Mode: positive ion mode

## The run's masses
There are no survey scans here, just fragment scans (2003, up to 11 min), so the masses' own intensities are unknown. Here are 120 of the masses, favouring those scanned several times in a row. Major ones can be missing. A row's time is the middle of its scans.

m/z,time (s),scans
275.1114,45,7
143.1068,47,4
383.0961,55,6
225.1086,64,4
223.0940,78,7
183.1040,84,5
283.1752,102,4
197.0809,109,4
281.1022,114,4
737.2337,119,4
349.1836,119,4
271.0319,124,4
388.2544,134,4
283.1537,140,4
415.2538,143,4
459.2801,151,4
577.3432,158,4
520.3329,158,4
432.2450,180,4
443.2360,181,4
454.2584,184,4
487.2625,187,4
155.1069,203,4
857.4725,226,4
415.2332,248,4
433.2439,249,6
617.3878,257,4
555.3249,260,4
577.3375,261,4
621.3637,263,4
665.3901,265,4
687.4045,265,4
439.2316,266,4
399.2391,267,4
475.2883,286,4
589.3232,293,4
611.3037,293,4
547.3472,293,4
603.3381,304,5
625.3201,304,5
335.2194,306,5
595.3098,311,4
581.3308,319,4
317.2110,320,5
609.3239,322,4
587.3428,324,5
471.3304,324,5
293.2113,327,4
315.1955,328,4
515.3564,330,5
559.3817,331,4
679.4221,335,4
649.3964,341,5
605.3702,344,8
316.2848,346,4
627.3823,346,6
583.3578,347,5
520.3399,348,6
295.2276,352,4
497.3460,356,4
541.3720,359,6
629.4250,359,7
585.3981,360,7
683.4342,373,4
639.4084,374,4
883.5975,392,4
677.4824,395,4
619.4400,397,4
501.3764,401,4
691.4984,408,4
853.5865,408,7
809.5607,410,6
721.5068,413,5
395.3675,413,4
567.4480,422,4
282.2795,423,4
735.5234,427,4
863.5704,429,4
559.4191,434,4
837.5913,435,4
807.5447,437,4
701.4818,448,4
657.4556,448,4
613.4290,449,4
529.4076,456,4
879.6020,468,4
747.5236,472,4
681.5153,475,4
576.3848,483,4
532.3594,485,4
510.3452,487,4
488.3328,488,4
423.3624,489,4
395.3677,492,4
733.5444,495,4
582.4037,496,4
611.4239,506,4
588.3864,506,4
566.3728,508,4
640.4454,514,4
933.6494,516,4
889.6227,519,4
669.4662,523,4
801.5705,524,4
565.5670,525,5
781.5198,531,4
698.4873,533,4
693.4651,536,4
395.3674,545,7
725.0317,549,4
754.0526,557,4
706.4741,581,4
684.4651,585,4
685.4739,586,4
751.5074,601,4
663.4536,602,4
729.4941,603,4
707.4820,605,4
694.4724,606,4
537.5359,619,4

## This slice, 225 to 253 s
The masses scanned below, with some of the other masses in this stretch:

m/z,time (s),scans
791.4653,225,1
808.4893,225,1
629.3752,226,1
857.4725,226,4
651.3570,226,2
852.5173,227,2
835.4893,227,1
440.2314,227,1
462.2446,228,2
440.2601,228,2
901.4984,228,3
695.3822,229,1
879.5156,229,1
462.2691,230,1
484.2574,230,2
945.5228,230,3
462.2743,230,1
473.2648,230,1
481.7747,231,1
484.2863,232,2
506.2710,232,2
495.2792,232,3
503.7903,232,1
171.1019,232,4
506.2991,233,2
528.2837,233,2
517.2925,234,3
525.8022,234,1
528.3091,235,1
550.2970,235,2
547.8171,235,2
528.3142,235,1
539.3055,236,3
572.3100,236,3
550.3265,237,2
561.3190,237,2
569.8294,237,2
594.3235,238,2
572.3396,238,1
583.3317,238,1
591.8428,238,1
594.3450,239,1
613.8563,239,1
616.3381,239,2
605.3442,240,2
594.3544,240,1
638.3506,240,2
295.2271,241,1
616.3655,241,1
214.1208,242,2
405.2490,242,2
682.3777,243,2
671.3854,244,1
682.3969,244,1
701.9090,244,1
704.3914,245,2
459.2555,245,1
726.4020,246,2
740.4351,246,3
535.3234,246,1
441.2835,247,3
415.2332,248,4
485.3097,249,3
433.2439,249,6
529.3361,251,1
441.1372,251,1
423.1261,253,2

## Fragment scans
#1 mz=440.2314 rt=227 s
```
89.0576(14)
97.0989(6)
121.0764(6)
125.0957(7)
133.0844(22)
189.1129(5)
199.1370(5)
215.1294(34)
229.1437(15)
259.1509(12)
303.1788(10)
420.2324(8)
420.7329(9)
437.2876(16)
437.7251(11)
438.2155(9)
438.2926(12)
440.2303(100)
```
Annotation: Small ions: 121.0764 C7H9N2+.

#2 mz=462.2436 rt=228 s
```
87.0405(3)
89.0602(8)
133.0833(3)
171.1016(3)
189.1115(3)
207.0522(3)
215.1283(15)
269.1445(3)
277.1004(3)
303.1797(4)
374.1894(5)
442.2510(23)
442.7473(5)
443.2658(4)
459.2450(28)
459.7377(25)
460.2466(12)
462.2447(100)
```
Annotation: Small ions: 171.1016 C9H15O3+, 89.0602 C4H9O2+. Possible markers: 89.0602 (polyethylene glycol unit).

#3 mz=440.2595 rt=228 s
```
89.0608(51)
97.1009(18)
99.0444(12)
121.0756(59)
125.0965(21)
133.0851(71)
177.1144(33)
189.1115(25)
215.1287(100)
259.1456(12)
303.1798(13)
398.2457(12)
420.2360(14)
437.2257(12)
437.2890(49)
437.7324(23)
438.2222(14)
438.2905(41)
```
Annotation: Small ions: 125.0965 C8H13O+, 121.0756 C7H9N2+, 99.0444 C5H7O2+, 97.1009 C7H13+.

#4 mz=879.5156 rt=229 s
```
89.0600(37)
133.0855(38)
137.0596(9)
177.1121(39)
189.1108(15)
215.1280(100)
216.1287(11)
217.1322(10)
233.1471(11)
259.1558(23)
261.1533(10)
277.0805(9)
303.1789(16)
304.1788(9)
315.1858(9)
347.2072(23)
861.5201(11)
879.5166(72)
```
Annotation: Small ions: 133.0855 C6H13O3+, 89.0600 C4H9O2+. Possible markers: 133.0855 (polyethylene glycol unit), 89.0600 (polyethylene glycol unit).

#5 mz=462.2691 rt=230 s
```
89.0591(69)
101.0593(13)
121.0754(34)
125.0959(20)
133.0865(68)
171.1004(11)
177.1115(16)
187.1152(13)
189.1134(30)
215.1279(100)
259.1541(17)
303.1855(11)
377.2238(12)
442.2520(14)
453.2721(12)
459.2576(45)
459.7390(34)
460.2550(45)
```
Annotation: Tentative composition C22H40NO9+. This spectrum alone may not be enough to confirm it. (p = 0.61).
Assigned peaks:
- 259.1541: C13H23O5+
- 215.1279: C11H19O4+
- 177.1115: C8H17O4+
- 171.1004: C9H15O3+
- 133.0865: C6H13O3+
- 125.0959: C8H13O+
- 101.0593: C5H9O2+
- 89.0591: C4H9O2+

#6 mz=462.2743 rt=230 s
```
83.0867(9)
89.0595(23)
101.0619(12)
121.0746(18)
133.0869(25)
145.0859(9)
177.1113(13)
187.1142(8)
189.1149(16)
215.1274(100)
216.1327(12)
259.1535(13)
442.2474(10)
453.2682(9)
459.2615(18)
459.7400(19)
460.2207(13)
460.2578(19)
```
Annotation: Small ions: 145.0859 C7H13O3+, 89.0595 C4H9O2+. Possible markers: 89.0595 (polyethylene glycol unit).

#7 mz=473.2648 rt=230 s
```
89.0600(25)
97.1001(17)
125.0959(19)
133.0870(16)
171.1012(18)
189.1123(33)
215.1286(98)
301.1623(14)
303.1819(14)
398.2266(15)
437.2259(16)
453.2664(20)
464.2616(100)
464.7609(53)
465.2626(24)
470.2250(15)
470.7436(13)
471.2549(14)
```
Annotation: Small ions: 171.1012 C9H15O3+, 125.0959 C8H13O+, 89.0600 C4H9O2+. Possible markers: 89.0600 (polyethylene glycol unit).

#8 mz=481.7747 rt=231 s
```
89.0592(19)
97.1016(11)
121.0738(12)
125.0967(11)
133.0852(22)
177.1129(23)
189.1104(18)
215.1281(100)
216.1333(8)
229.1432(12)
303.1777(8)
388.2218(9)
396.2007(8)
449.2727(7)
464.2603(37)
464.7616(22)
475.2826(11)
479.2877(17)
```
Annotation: Small ions: 97.1016 C7H13+, 89.0592 C4H9O2+. Possible markers: 89.0592 (polyethylene glycol unit).

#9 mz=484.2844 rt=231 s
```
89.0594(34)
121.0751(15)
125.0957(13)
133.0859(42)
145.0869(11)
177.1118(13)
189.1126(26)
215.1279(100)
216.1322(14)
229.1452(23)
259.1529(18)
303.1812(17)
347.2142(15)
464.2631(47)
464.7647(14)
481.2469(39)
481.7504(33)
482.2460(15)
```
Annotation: Small ions: 133.0859 C6H13O3+, 125.0957 C8H13O+, 121.0751 C7H9N2+, 89.0594 C4H9O2+. Possible markers: 133.0859 (polyethylene glycol unit), 89.0594 (polyethylene glycol unit).

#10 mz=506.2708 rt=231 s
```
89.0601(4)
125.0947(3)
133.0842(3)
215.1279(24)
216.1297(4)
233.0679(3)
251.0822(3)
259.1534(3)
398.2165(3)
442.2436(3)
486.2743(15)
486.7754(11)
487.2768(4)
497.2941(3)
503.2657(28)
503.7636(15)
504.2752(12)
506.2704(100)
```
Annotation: Tentative composition C25H41NNaO8+. Another ion of the same compound would help confirm this.

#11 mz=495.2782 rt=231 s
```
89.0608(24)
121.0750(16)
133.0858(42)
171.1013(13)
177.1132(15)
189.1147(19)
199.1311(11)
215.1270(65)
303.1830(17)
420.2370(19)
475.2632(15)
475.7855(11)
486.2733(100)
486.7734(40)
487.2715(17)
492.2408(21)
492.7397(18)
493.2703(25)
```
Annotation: Tentative composition C23H43O11+. This scan alone may not settle the call. Some main peaks are unassigned, so the spectrum may be mixed.

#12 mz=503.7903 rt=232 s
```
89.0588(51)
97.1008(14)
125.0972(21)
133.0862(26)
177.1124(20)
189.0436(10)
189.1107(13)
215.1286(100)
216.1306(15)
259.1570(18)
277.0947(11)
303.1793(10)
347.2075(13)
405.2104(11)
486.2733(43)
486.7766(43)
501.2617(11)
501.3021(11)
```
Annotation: Small ions: 133.0862 C6H13O3+, 97.1008 C7H13+, 89.0588 C4H9O2+. Possible markers: 133.0862 (polyethylene glycol unit), 89.0588 (polyethylene glycol unit).

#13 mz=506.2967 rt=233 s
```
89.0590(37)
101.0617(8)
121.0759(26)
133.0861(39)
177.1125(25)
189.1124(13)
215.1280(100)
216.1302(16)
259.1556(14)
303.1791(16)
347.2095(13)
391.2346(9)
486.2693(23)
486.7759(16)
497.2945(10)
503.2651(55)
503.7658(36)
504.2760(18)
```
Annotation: Small ions: 133.0861 C6H13O3+, 121.0759 C7H9N2+, 89.0590 C4H9O2+. Possible markers: 133.0861 (polyethylene glycol unit), 89.0590 (polyethylene glycol unit).

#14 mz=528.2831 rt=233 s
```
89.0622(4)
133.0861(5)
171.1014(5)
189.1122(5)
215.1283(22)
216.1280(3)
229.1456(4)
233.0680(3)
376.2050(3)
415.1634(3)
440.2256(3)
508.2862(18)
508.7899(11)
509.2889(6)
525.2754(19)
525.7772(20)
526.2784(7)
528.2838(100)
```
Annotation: Small ions: 171.1014 C9H15O3+, 133.0861 C6H13O3+. Possible markers: 133.0861 (polyethylene glycol unit).

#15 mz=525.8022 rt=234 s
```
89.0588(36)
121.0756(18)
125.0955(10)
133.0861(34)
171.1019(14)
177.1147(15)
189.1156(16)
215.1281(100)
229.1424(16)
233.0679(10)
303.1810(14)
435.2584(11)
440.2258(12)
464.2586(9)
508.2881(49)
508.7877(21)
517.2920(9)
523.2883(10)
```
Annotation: Small ions: 171.1019 C9H15O3+, 133.0861 C6H13O3+, 121.0756 C7H9N2+. Possible markers: 133.0861 (polyethylene glycol unit).

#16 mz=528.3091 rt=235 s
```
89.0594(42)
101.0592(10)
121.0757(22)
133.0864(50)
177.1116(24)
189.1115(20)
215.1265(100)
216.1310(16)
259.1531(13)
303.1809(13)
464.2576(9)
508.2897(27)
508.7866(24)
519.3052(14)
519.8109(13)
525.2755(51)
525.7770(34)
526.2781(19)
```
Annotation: Small ions: 133.0864 C6H13O3+, 121.0757 C7H9N2+, 89.0594 C4H9O2+. Possible markers: 133.0864 (polyethylene glycol unit), 89.0594 (polyethylene glycol unit).

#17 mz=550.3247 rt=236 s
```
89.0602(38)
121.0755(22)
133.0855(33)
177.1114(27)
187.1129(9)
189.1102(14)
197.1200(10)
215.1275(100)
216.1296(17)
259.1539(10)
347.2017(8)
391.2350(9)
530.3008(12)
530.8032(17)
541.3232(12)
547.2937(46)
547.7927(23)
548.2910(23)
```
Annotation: Small ions: 133.0855 C6H13O3+, 121.0755 C7H9N2+, 89.0602 C4H9O2+. Possible markers: 133.0855 (polyethylene glycol unit), 89.0602 (polyethylene glycol unit).

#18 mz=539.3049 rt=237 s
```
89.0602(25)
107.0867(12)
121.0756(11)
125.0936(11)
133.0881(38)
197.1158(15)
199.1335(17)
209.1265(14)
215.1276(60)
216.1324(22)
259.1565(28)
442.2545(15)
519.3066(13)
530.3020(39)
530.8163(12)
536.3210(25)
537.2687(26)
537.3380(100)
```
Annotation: Small ions: 121.0756 C7H9N2+, 89.0602 C4H9O2+. Possible markers: 89.0602 (polyethylene glycol unit).

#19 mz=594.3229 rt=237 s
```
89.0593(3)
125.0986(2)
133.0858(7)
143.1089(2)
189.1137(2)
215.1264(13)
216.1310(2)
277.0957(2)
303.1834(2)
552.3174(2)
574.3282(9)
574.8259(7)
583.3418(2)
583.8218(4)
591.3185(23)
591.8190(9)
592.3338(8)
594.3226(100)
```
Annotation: Tentative composition C24H49N3NaO12+. Another ion of the same compound would help confirm this.

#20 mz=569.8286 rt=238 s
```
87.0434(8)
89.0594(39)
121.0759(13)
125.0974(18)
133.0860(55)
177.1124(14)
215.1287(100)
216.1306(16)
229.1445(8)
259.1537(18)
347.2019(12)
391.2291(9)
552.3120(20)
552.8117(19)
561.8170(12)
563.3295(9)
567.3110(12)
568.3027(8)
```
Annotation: Small ions: 133.0860 C6H13O3+, 121.0759 C7H9N2+, 89.0594 C4H9O2+, 87.0434 C4H7O2+. Possible markers: 133.0860 (polyethylene glycol unit), 89.0594 (polyethylene glycol unit).

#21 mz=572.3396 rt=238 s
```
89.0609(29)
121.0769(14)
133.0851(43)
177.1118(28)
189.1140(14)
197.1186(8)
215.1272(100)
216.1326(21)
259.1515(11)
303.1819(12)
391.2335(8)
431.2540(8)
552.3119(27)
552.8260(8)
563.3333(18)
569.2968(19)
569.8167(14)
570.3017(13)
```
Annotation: [M+H]+ of C24H49N3O12; best candidate, uncertain: [N-]=[N+]=NCCOCCOCCOCCOCCOCCOCCOCCOCCOCCOCCOCCO. This scan alone may not settle the call. (p = 0.68).
Assigned peaks:
- 391.2335: C19H35O8+ (loss of C5H15N3O4)
- 303.1819: C18H25NO3+•
- 215.1272: C11H19O4+
- 189.1140: C12H15NO+•
- 177.1118: C8H17O4+
- 133.0851: C6H13O3+
Possible structures for C24H49N3O12 [M+H]+ (probability):
- 0.68 [N-]=[N+]=NCCOCCOCCOCCOCCOCCOCCOCCOCCOCCOCCOCCO
- 0.32 none of these

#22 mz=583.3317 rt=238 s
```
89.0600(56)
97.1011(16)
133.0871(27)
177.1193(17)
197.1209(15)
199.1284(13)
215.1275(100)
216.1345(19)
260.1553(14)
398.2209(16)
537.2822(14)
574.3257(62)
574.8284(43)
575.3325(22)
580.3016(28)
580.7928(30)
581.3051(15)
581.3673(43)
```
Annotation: Tentative composition C27H51O13+. Some main peaks are unassigned, so the spectrum may be mixed.

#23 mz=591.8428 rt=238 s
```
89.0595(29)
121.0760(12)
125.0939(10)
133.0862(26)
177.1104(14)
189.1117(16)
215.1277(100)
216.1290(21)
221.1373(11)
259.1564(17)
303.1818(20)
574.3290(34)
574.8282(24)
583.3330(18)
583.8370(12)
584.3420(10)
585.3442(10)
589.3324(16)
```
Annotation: Small ions: 133.0862 C6H13O3+, 121.0760 C7H9N2+, 89.0595 C4H9O2+. Possible markers: 133.0862 (polyethylene glycol unit), 89.0595 (polyethylene glycol unit).

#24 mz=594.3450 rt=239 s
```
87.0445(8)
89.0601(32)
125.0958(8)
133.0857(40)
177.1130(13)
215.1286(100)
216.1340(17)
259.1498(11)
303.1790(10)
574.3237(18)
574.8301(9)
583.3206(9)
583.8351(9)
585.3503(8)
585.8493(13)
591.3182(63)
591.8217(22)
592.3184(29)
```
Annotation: Small ions: 133.0857 C6H13O3+, 125.0958 C8H13O+, 89.0601 C4H9O2+, 87.0445 C4H7O2+. Possible markers: 133.0857 (polyethylene glycol unit), 89.0601 (polyethylene glycol unit).

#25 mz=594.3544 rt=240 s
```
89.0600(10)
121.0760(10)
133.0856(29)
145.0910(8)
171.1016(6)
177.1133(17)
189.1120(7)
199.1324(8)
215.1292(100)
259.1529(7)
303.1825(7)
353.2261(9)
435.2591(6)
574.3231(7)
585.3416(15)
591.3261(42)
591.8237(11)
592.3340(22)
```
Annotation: Small ions: 171.1016 C9H15O3+, 133.0856 C6H13O3+, 121.0760 C7H9N2+, 89.0600 C4H9O2+. Possible markers: 133.0856 (polyethylene glycol unit).

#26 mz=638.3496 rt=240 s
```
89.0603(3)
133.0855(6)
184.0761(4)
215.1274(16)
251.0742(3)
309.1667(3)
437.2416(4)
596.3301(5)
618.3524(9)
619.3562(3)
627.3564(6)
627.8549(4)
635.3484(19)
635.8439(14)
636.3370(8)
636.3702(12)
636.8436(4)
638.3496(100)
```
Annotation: Small ions: 133.0855 C6H13O3+, 89.0603 C4H9O2+. Possible markers: 133.0855 (polyethylene glycol unit), 89.0603 (polyethylene glycol unit).

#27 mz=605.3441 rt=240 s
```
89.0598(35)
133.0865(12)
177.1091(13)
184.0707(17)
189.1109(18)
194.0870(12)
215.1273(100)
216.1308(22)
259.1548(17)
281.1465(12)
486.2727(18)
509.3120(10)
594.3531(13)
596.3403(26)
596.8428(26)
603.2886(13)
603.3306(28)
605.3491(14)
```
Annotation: Small ions: 89.0598 C4H9O2+. Possible markers: 89.0598 (polyethylene glycol unit).

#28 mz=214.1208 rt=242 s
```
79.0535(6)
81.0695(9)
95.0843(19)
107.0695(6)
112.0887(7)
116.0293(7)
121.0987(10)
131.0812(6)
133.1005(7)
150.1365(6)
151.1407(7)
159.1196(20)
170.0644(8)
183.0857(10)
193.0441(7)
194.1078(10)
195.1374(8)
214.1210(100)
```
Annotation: Tentative composition C12H17NNaO+. Another ion of the same compound would help confirm this.

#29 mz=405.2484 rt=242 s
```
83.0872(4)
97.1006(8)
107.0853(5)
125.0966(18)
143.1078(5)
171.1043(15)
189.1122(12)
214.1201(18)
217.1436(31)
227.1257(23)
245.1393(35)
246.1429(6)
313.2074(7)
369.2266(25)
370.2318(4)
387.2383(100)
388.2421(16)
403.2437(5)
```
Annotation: Tentative composition C20H37O8+.
Assigned peaks:
- 387.2383: C20H35O7+ (loss of H2O)
- 369.2266: C20H33O6+ (loss of 2 H2O)
- 217.1436: C11H21O4+ (loss of C9H16O4)
- 189.1122: C9H17O4+
- 125.0966: C8H13O+
- 107.0853: C8H11+
- 97.1006: C7H13+

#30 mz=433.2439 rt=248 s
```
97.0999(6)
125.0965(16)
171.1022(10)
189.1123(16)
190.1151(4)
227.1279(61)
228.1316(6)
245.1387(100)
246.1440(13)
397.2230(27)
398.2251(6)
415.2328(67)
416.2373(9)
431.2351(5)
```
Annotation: Tentative composition C21H37O9+.
Assigned peaks:
- 415.2328: C21H35O8+ (loss of H2O)
- 397.2230: C21H33O7+ (loss of 2 H2O)
- 245.1387: C12H21O5+ (loss of C9H16O4)
- 227.1279: C12H19O4+
- 189.1123: C9H17O4+
- 171.1022: C9H15O3+
- 125.0965: C8H13O+

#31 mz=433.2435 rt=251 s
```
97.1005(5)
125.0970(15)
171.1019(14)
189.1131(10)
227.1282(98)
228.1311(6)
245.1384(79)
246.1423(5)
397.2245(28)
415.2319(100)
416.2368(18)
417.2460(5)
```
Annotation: Tentative composition C21H37O9+.
Assigned peaks:
- 415.2319: C21H35O8+ (loss of H2O)
- 245.1384: C12H21O5+ (loss of C9H16O4)
- 227.1282: C12H19O4+
- 171.1019: C9H15O3+
- 97.1005: C7H13+

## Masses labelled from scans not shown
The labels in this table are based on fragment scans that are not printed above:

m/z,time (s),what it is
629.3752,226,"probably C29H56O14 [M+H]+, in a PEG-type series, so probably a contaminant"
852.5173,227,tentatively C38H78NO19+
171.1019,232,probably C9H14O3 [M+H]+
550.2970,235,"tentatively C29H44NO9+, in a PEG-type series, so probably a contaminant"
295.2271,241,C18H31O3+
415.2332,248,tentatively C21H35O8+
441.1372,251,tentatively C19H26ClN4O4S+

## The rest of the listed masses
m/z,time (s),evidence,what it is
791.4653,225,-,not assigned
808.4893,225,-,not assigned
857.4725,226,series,"likely an ethoxylated polymer, one of a series 44.026 Da apart in neutral mass"
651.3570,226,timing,"probably [M+Na]+ of the molecule that gives 629.3752 (C29H56O14), in a PEG-type series, so probably a contaminant"
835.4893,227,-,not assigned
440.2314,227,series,"likely an ethoxylated polymer, one of a series 44.026 Da apart in neutral mass"
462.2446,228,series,"likely an ethoxylated polymer, one of a series 44.026 Da apart in neutral mass"
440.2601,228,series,"likely an ethoxylated polymer, one of a series 44.026 Da apart in neutral mass"
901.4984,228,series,"likely an ethoxylated polymer, one of a series 44.026 Da apart in neutral mass"
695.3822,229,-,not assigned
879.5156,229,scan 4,not assigned
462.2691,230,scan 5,tentatively C22H40NO9+
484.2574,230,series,"likely an ethoxylated polymer, one of a series 44.026 Da apart in neutral mass"
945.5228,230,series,"likely an ethoxylated polymer, one of a series 44.026 Da apart in neutral mass"
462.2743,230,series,"likely an ethoxylated polymer, one of a series 44.026 Da apart in neutral mass"
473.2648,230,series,"likely an ethoxylated polymer, one of a series 44.026 Da apart in neutral mass"
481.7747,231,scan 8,not assigned
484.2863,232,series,"likely an ethoxylated polymer, one of a series 44.026 Da apart in neutral mass"
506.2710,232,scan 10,"tentatively C25H41NNaO8+, in a PEG-type series, so probably a contaminant"
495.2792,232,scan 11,"tentatively C23H43O11+ (the spectrum may be mixed), in a PEG-type series, so probably a contaminant"
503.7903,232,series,"likely an ethoxylated polymer, one of a series 44.026 Da apart in neutral mass"
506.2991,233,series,"likely an ethoxylated polymer, one of a series 44.026 Da apart in neutral mass"
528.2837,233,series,"likely an ethoxylated polymer, one of a series 44.026 Da apart in neutral mass"
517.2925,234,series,"likely an ethoxylated polymer, one of a series 44.026 Da apart in neutral mass"
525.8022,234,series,"likely an ethoxylated polymer, one of a series 44.026 Da apart in neutral mass"
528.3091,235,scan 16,not assigned
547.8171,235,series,"likely an ethoxylated polymer, one of a series 44.026 Da apart in neutral mass"
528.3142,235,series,"likely an ethoxylated polymer, one of a series 44.026 Da apart in neutral mass"
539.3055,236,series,"likely an ethoxylated polymer, one of a series 44.026 Da apart in neutral mass"
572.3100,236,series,"likely an ethoxylated polymer, one of a series 44.026 Da apart in neutral mass"
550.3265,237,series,"likely an ethoxylated polymer, one of a series 44.026 Da apart in neutral mass"
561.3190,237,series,"likely an ethoxylated polymer, one of a series 44.026 Da apart in neutral mass"
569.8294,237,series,"likely an ethoxylated polymer, one of a series 44.026 Da apart in neutral mass"
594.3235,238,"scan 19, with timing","probably [M+Na]+ of the molecule that gives 572.3396 (C24H49N3O12), usually a lab contaminant"
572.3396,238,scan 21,"tentatively [N-]=[N+]=NCCOCCOCCOCCOCCOCCOCCOCCOCCOCCOCCOCCO, C24H49N3O12 [M+H]+, usually a lab contaminant"
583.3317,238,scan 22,"tentatively C27H51O13+ (the spectrum may be mixed), in a PEG-type series, so probably a contaminant"
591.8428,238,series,"likely an ethoxylated polymer, one of a series 44.026 Da apart in neutral mass"
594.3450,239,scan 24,not assigned
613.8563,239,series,"likely an ethoxylated polymer, one of a series 44.026 Da apart in neutral mass"
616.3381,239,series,"likely an ethoxylated polymer, one of a series 44.026 Da apart in neutral mass"
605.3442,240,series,"likely an ethoxylated polymer, one of a series 44.026 Da apart in neutral mass"
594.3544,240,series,"likely an ethoxylated polymer, one of a series 44.026 Da apart in neutral mass"
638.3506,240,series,"likely an ethoxylated polymer, one of a series 44.026 Da apart in neutral mass"
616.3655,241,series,"likely an ethoxylated polymer, one of a series 44.026 Da apart in neutral mass"
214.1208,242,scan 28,tentatively C12H17NNaO+
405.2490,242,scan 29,tentatively C20H37O8+
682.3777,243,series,"likely an ethoxylated polymer, one of a series 44.026 Da apart in neutral mass"
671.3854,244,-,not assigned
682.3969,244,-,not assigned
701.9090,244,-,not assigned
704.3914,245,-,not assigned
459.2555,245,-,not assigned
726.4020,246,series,"likely an ethoxylated polymer, one of a series 44.026 Da apart in neutral mass"
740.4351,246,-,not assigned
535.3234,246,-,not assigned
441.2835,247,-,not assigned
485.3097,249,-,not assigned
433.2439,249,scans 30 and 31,tentatively C21H37O9+
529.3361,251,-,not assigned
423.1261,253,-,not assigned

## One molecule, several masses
- At 226 s, 2 masses probably come from one molecule, C29H56O14, in a PEG-type series, so probably a contaminant: 629.3752 [M+H]+ and 651.3570 [M+Na]+.
- At 238 s, 2 masses probably come from one molecule, tentatively [N-]=[N+]=NCCOCCOCCOCCOCCOCCOCCOCCOCCOCCOCCOCCO (C24H49N3O12), usually a lab contaminant: 572.3396 [M+H]+ and 594.3235 [M+Na]+.